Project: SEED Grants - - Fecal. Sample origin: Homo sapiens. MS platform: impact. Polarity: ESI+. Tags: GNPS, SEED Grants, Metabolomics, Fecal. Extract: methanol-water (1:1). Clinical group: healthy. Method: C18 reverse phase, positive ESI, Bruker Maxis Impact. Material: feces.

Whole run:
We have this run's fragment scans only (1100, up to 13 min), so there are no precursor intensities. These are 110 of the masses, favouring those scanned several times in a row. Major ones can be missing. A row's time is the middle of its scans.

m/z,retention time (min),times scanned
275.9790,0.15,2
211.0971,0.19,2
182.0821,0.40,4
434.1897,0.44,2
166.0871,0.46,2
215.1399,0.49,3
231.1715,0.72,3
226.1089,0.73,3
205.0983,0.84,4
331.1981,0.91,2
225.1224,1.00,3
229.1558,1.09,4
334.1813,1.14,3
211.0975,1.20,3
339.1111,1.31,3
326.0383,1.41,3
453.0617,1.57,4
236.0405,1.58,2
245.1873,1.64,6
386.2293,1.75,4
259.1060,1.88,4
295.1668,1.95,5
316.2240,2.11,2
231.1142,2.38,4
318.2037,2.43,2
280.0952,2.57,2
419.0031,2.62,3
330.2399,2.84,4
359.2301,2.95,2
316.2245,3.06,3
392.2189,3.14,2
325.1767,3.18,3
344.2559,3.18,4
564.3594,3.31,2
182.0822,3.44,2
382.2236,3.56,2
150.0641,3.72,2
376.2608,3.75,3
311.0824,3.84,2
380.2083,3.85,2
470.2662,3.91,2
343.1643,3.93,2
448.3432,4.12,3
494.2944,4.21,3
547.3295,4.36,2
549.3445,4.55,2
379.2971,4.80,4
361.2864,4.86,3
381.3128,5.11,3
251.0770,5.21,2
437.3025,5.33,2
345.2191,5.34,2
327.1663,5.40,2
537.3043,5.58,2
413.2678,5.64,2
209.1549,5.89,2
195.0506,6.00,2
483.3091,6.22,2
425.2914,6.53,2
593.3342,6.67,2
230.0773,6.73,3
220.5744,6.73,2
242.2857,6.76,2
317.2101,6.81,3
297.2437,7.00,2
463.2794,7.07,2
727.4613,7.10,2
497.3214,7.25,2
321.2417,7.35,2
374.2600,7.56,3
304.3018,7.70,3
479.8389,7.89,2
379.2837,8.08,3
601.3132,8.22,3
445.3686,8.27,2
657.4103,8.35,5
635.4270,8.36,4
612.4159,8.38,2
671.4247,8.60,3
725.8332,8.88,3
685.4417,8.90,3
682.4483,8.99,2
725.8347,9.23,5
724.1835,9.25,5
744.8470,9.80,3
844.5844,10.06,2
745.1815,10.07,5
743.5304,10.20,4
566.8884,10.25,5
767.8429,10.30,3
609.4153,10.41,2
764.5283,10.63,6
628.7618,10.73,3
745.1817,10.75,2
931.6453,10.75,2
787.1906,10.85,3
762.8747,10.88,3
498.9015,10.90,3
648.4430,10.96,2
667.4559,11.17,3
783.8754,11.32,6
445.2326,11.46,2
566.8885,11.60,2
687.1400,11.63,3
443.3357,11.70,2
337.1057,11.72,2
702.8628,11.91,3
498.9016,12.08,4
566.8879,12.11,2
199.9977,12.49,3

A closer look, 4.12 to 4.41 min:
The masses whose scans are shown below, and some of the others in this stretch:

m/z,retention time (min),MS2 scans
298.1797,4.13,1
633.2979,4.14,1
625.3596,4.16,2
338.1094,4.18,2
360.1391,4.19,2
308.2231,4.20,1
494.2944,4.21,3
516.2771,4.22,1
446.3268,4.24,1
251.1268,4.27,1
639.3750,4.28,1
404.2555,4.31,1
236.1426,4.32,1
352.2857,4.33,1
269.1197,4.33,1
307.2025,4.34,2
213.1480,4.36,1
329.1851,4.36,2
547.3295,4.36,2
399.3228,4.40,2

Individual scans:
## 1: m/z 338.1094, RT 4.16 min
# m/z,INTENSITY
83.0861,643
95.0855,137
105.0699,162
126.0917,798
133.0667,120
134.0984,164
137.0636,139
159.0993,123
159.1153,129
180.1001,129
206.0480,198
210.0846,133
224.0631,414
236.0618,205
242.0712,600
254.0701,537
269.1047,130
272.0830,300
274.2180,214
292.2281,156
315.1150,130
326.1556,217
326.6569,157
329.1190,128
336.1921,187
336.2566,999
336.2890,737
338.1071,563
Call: Small ions: 105.0699 C8H9+, 95.0855 C7H11+, 83.0861 C6H11+.

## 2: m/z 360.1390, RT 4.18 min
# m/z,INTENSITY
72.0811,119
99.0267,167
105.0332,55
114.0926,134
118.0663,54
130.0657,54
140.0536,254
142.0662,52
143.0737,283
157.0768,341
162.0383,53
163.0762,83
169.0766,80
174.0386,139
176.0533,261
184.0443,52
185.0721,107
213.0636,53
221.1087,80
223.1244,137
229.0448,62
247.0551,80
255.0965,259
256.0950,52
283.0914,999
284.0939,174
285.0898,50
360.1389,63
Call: Likely formula C18H21N3O3S ([M+H]+, ion C18H22N3O3S+).
Assigned peaks:
  72.0811 C4H10N+
  99.0267 C5H7S+
  105.0332 C7H5O+
  114.0926 C6H12NO+
  118.0663 C8H8N+
  130.0657 C9H8N+
  140.0536 C7H10NS+
  142.0662 C10H8N+
  143.0737 C10H9N+•
  157.0768 C10H9N2+
  162.0383 C9H8NS+ loss of C9H14N2O3
  163.0762 C10H11O2+ loss of C8H11N3OS
  169.0766 C11H9N2+ loss of C7H13NO3S
  174.0386 C10H8NS+ loss of C8H14N2O3
  176.0533 C10H10NS+ loss of C8H12N2O3
  184.0443 C8H10NO2S+ loss of C10H12N2O
  185.0721 C11H9N2O+ loss of C7H13NO2S
  221.1087 C15H13N2+ loss of C3H9NO3S
  223.1244 C15H15N2+ loss of C3H7NO3S
  229.0448 C12H9N2OS+ loss of C6H13NO2
  247.0551 C12H11N2O2S+ loss of C6H11NO
  255.0965 C15H15N2S+ loss of C3H7NO3
  283.0914 C16H15N2OS+ loss of C2H7NO2
  360.1389 precursor

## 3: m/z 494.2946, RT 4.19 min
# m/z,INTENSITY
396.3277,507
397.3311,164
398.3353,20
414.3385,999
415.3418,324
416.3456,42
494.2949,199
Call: Likely formula C27H43NO5S ([M+H]+, ion C27H44NO5S+).
Assigned peaks:
  396.3277 C27H42NO+ loss of H2O4S
  414.3385 C27H44NO2+ loss of SO3
  494.2949 precursor

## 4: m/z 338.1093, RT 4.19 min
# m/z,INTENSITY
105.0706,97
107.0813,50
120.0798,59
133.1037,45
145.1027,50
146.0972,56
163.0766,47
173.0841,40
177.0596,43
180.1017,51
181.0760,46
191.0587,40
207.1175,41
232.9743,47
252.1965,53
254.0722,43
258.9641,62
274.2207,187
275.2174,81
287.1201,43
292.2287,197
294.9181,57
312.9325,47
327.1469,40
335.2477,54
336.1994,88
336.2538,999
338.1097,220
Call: Small ions: 145.1027 C11H13+, 107.0813 C3H11N2O2+, 105.0706 C8H9+.

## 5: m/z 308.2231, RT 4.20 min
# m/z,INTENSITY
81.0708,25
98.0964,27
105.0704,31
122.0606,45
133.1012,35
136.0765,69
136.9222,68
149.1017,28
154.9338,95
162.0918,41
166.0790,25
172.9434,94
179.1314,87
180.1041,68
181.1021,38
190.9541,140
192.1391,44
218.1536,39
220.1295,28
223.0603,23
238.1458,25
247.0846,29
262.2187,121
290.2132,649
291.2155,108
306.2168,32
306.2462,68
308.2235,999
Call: Likely formula C18H29NO3 ([M+H]+, ion C18H30NO3+).
Assigned peaks:
  98.0964 C6H12N+
  105.0704 C8H9+
  122.0606 C7H8NO+ loss of C11H22O2
  133.1012 C10H13+ loss of C8H17NO3
  136.0765 C8H10NO+ loss of C10H20O2
  162.0918 C10H12NO+ loss of C8H18O2
  179.1314 C11H17NO+•
  180.1041 C10H14NO2+ loss of C8H16O
  192.1391 C12H18NO+ loss of C6H12O2
  218.1536 C14H20NO+ loss of C4H10O2
  262.2187 C17H28NO+ loss of CH2O2
  290.2132 C18H28NO2+ loss of H2O
  308.2235 precursor
Chance of each structure for C18H29NO3 [M+H]+:
  O=C(O)CC1(CN2CC3(CCCCC3)CC2=O)CCCCC1 (21%)
  something else (79%)

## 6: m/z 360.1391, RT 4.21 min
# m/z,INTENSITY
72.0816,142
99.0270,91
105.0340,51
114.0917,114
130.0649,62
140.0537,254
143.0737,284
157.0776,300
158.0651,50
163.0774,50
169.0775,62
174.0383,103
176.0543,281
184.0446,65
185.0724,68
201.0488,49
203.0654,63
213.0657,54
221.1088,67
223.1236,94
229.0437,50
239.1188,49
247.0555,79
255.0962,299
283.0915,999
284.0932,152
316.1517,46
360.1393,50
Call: Likely formula C18H21N3O3S ([M+H]+, ion C18H22N3O3S+).
Assigned peaks:
  72.0816 C4H10N+
  99.0270 C5H7S+
  105.0340 C7H5O+
  114.0917 C6H12NO+
  130.0649 C9H8N+
  140.0537 C7H10NS+
  143.0737 C10H9N+•
  157.0776 C10H9N2+
  158.0651 C7H12NOS+
  163.0774 C10H11O2+ loss of C8H11N3OS
  169.0775 C11H9N2+ loss of C7H13NO3S
  174.0383 C10H8NS+ loss of C8H14N2O3
  176.0543 C10H10NS+ loss of C8H12N2O3
  184.0446 C8H10NO2S+ loss of C10H12N2O
  185.0724 C11H9N2O+ loss of C7H13NO2S
  201.0488 C11H9N2S+ loss of C7H13NO3
  203.0654 C11H11N2S+ loss of C7H11NO3
  213.0657 C12H9N2O2+ loss of C6H13NOS
  221.1088 C15H13N2+ loss of C3H9NO3S
  223.1236 C15H15N2+ loss of C3H7NO3S
  229.0437 C12H9N2OS+ loss of C6H13NO2
  239.1188 C15H15N2O+ loss of C3H7NO2S
  247.0555 C12H11N2O2S+ loss of C6H11NO
  255.0962 C15H15N2S+ loss of C3H7NO3
  283.0915 C16H15N2OS+ loss of C2H7NO2
  316.1517 C17H22N3OS+ loss of CO2
  360.1393 precursor

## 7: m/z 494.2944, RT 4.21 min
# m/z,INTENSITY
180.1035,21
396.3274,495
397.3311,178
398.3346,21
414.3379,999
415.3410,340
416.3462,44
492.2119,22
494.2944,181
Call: Likely formula C27H43NO5S ([M+H]+, ion C27H44NO5S+).
Assigned peaks:
  396.3274 C27H42NO+ loss of H2O4S
  414.3379 C27H44NO2+ loss of SO3
  494.2944 precursor

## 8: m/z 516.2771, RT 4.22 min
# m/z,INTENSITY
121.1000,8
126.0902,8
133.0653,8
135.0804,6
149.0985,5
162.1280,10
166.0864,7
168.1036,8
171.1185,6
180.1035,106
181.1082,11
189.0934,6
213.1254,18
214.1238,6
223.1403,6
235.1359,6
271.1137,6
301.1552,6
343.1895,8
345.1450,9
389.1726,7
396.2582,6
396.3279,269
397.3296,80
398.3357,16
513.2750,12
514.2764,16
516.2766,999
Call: Comes out with scan 3, and together they fit one molecule, C27H43NO5S, as [M+H]+ there and [M+Na]+ here. The ion is then C27H43NNaO5S+.
Assigned peaks:
  180.1035 C10H14NO2+
  213.1254 C13H18NaO+
  396.3279 C25H43NNaO+ loss of C2O4S
  516.2766 precursor

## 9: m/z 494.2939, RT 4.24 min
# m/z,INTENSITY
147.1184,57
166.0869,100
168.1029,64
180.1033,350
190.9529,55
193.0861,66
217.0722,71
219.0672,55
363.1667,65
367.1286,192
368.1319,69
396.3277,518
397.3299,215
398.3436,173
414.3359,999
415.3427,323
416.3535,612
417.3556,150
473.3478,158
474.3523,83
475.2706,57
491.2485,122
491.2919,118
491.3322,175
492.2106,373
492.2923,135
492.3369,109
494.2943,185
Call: Tentative composition C27H44NO5S+. This scan alone may not settle the call.

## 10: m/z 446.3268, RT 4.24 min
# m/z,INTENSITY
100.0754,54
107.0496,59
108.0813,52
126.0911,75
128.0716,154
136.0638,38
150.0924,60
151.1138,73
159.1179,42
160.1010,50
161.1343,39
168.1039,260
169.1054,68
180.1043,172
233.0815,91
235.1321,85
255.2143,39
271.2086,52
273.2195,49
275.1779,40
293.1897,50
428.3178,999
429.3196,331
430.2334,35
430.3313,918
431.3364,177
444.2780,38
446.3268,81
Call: The ion is C27H44NO4+.

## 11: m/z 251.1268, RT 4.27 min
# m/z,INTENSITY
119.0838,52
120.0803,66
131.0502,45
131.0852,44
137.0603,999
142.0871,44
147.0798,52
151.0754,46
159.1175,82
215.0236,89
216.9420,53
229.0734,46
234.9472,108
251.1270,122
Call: Tentative composition C12H20NaO4+.
Assigned peaks:
  131.0502 C9H7O+
  131.0852 C10H11+
  137.0603 C8H9O2+
  147.0798 C8H12NaO+ loss of C4H8O3
  151.0754 C9H11O2+
  159.1175 C12H15+
  251.1270 precursor

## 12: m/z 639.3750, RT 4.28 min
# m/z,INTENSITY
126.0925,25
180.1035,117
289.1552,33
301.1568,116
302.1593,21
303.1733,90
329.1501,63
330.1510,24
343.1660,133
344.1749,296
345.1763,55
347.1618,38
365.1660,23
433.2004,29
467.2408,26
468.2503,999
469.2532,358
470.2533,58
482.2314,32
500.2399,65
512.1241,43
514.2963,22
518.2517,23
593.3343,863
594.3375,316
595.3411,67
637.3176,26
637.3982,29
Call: Likely formula C35H50N4O7 ([M+H]+, ion C35H51N4O7+). Likely class: Tetrapyrroles and derivatives.
Assigned peaks:
  180.1035 C10H14NO2+
  301.1568 C17H21N2O3+
  303.1733 C17H23N2O3+
  329.1501 C18H21N2O4+
  343.1660 C19H23N2O4+
  468.2503 C26H34N3O5+ loss of C9H17NO2
  500.2399 C26H34N3O7+ loss of C9H17N
  593.3343 C33H45N4O6+ loss of C2H6O

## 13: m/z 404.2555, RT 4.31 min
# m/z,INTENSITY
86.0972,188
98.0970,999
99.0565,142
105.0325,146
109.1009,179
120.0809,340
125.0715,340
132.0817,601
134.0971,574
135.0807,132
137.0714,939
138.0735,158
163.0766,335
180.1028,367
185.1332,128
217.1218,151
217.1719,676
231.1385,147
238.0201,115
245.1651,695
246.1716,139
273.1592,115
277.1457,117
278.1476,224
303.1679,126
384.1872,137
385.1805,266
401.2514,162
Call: Small ions: 134.0971 C9H12N+, 132.0817 C9H10N+, 120.0809 C8H10N+, 99.0565 C4H7N2O+, 98.0970 C6H12N+, 86.0972 C5H12N+. Commonly read as 120.0809 (phenylalanine immonium), 86.0972 (leucine or isoleucine immonium), though other structures fit. Tentative formulas, best first: C22H34N3O4+, score 0.17.

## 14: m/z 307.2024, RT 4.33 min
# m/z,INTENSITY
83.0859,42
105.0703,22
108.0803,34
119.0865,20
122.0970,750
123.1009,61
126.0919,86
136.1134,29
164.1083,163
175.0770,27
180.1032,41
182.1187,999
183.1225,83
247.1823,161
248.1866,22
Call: Tentative composition C17H27N2O3+.
Assigned peaks:
  83.0859 C6H11+
  122.0970 C8H12N+ loss of C9H15NO3
  126.0919 C7H12NO+ loss of C10H15NO2
  164.1083 C10H14NO+ loss of C7H13NO2
  180.1032 C10H14NO2+ loss of C7H13NO
  182.1187 C10H16NO2+ loss of C7H11NO
  247.1823 C15H23N2O+ loss of C2H4O2

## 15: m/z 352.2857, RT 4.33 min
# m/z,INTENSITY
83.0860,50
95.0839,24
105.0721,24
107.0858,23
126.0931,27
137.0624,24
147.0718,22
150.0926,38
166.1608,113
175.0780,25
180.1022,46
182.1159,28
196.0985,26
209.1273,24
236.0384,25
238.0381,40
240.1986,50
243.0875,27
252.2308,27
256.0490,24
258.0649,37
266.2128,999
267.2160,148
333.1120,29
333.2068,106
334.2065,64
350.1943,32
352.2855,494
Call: The ion is C21H38NO3+.
Assigned peaks:
  83.0860 C6H11+
  166.1608 C11H20N+ loss of C10H18O3
  180.1022 C10H14NO2+ loss of C11H24O
  240.1986 C14H26NO2+ loss of C7H12O
  266.2128 C16H28NO2+ loss of C5H10O
  352.2855 precursor

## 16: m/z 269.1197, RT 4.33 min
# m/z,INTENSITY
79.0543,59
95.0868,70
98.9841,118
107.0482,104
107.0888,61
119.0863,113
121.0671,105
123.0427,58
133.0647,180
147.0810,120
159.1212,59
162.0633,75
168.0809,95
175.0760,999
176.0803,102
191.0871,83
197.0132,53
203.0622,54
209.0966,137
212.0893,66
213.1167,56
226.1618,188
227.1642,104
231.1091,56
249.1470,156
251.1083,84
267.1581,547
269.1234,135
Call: Tentative composition C17H17O3+. This spectrum alone may not be enough to confirm it.
Assigned peaks:
  79.0543 C6H7+ loss of C11H10O3
  95.0868 C7H11+ loss of C10H6O3
  119.0863 C9H11+ loss of C8H6O3
  133.0647 C9H9O+ loss of C8H8O2
  147.0810 C10H11O+ loss of C7H6O2
  175.0760 C11H11O2+ loss of C6H6O
  191.0871 C15H11+ loss of C2H6O3
  209.0966 C15H13O+ loss of C2H4O2
  251.1083 C17H15O2+ loss of H2O
Chance of each structure for C17H18O4 [M+H-H2O]+:
  Diphenolic acid, CC(CCC(=O)O)(c1ccc(O)cc1)c1ccc(O)cc1 (24%)
  something else (76%)

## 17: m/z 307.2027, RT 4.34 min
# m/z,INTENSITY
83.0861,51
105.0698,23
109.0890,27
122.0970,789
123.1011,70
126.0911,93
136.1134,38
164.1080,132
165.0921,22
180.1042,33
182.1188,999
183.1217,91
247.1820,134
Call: Tentative composition C17H27N2O3+.
Assigned peaks:
  83.0861 C6H11+
  122.0970 C8H12N+ loss of C9H15NO3
  126.0911 C7H12NO+ loss of C10H15NO2
  164.1080 C10H14NO+ loss of C7H13NO2
  182.1188 C10H16NO2+ loss of C7H11NO
  247.1820 C15H23N2O+ loss of C2H4O2

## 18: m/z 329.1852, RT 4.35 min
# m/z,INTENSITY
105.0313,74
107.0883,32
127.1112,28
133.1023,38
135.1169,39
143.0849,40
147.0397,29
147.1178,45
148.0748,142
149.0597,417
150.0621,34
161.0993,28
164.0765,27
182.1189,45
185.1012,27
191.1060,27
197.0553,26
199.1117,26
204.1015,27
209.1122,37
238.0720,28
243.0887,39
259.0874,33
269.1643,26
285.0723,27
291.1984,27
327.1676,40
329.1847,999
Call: Small ions: 147.1178 C11H15+, 133.1023 C10H13+.

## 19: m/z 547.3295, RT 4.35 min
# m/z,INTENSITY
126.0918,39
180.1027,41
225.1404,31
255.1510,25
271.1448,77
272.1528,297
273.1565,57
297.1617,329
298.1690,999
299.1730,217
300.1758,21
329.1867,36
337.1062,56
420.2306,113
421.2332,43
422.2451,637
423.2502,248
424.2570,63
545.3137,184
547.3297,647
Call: Tentative composition C32H43N4O4+. This scan alone may not settle the call.
Assigned peaks:
  180.1027 C10H14NO2+
  271.1448 C16H19N2O2+
  272.1528 C16H20N2O2+•
  297.1617 C18H21N2O2+
  298.1690 C18H22N2O2+•
  420.2306 C25H30N3O3+ loss of C7H13NO
  422.2451 C25H32N3O3+ loss of C7H11NO
  547.3297 precursor

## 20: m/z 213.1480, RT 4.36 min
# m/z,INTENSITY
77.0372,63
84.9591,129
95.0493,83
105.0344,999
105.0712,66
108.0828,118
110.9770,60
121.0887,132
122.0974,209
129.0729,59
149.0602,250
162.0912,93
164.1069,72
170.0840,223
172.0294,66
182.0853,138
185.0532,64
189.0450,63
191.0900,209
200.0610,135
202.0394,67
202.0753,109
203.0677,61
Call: Tentative composition C12H21O3+. This scan alone may not settle the call. Some main peaks are unassigned, so the spectrum may be mixed.

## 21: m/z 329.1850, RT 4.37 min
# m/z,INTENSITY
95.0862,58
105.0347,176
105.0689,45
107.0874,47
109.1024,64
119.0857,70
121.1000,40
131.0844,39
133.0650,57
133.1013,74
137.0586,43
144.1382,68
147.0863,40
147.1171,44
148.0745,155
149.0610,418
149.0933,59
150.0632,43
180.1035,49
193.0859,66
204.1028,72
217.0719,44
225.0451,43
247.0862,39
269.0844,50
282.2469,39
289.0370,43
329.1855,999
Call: Tentative composition C17H26N2NaO3+.
Assigned peaks:
  95.0862 C7H11+
  105.0347 C7H5O+
  109.1024 C8H13+
  119.0857 C9H11+
  133.0650 C9H9O+ loss of C8H17N2NaO2
  133.1013 C10H13+ loss of C7H13N2NaO3
  137.0586 C6H10NaO2+ loss of C11H16N2O
  144.1382 C8H18NO+ loss of C9H8NNaO2
  147.1171 C11H15+ loss of C6H11N2NaO3
  148.0745 C7H11NNaO+ loss of C10H15NO2
  149.0610 C9H9O2+ loss of C8H17N2NaO
  180.1035 C10H14NO2+ loss of C7H12NNaO
  204.1028 C12H14NO2+ loss of C5H12NNaO
  217.0719 C10H12NNaO3+•
  329.1855 precursor

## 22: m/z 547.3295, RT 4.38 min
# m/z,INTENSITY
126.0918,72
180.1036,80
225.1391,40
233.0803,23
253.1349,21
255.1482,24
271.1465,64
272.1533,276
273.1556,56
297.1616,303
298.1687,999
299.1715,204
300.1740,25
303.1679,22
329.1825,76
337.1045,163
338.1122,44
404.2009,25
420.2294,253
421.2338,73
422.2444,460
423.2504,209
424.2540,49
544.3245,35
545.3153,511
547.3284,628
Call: Tentative composition C32H43N4O4+. This scan alone may not settle the call.
Assigned peaks:
  126.0918 C7H12NO+
  180.1036 C10H14NO2+
  225.1391 C15H17N2+
  271.1465 C16H19N2O2+
  272.1533 C16H20N2O2+•
  297.1616 C18H21N2O2+
  298.1687 C18H22N2O2+•
  420.2294 C25H30N3O3+ loss of C7H13NO
  422.2444 C25H32N3O3+ loss of C7H11NO
  547.3284 precursor

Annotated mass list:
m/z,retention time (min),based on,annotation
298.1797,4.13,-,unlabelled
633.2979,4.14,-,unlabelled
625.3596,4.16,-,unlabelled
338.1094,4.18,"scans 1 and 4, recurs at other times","unlabelled (perhaps background, or a peak's tail)"
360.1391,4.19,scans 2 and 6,probably C18H21N3O3S [M+H]+
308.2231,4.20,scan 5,probably C18H29NO3 [M+H]+
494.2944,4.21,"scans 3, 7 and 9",probably C27H43NO5S [M+H]+
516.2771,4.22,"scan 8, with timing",probably [M+Na]+ of the molecule that gives 494.2944 (C27H43NO5S)
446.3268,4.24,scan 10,probably C27H44NO4+
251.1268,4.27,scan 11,tentatively C12H20NaO4+
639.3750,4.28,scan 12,probably C35H50N4O7 [M+H]+
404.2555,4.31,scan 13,unlabelled
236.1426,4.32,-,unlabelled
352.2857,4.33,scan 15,C21H38NO3+
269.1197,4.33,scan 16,tentatively C17H17O3+
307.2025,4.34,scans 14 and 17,tentatively C17H27N2O3+
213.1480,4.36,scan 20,tentatively C12H21O3+ (the spectrum may be mixed)
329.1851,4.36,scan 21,tentatively C17H26N2NaO3+
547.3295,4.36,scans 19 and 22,tentatively C32H43N4O4+
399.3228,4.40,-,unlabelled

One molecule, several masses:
- At 4.21 min, 2 masses probably come from one molecule, C27H43NO5S: 494.2944 [M+H]+ and 516.2771 [M+Na]+.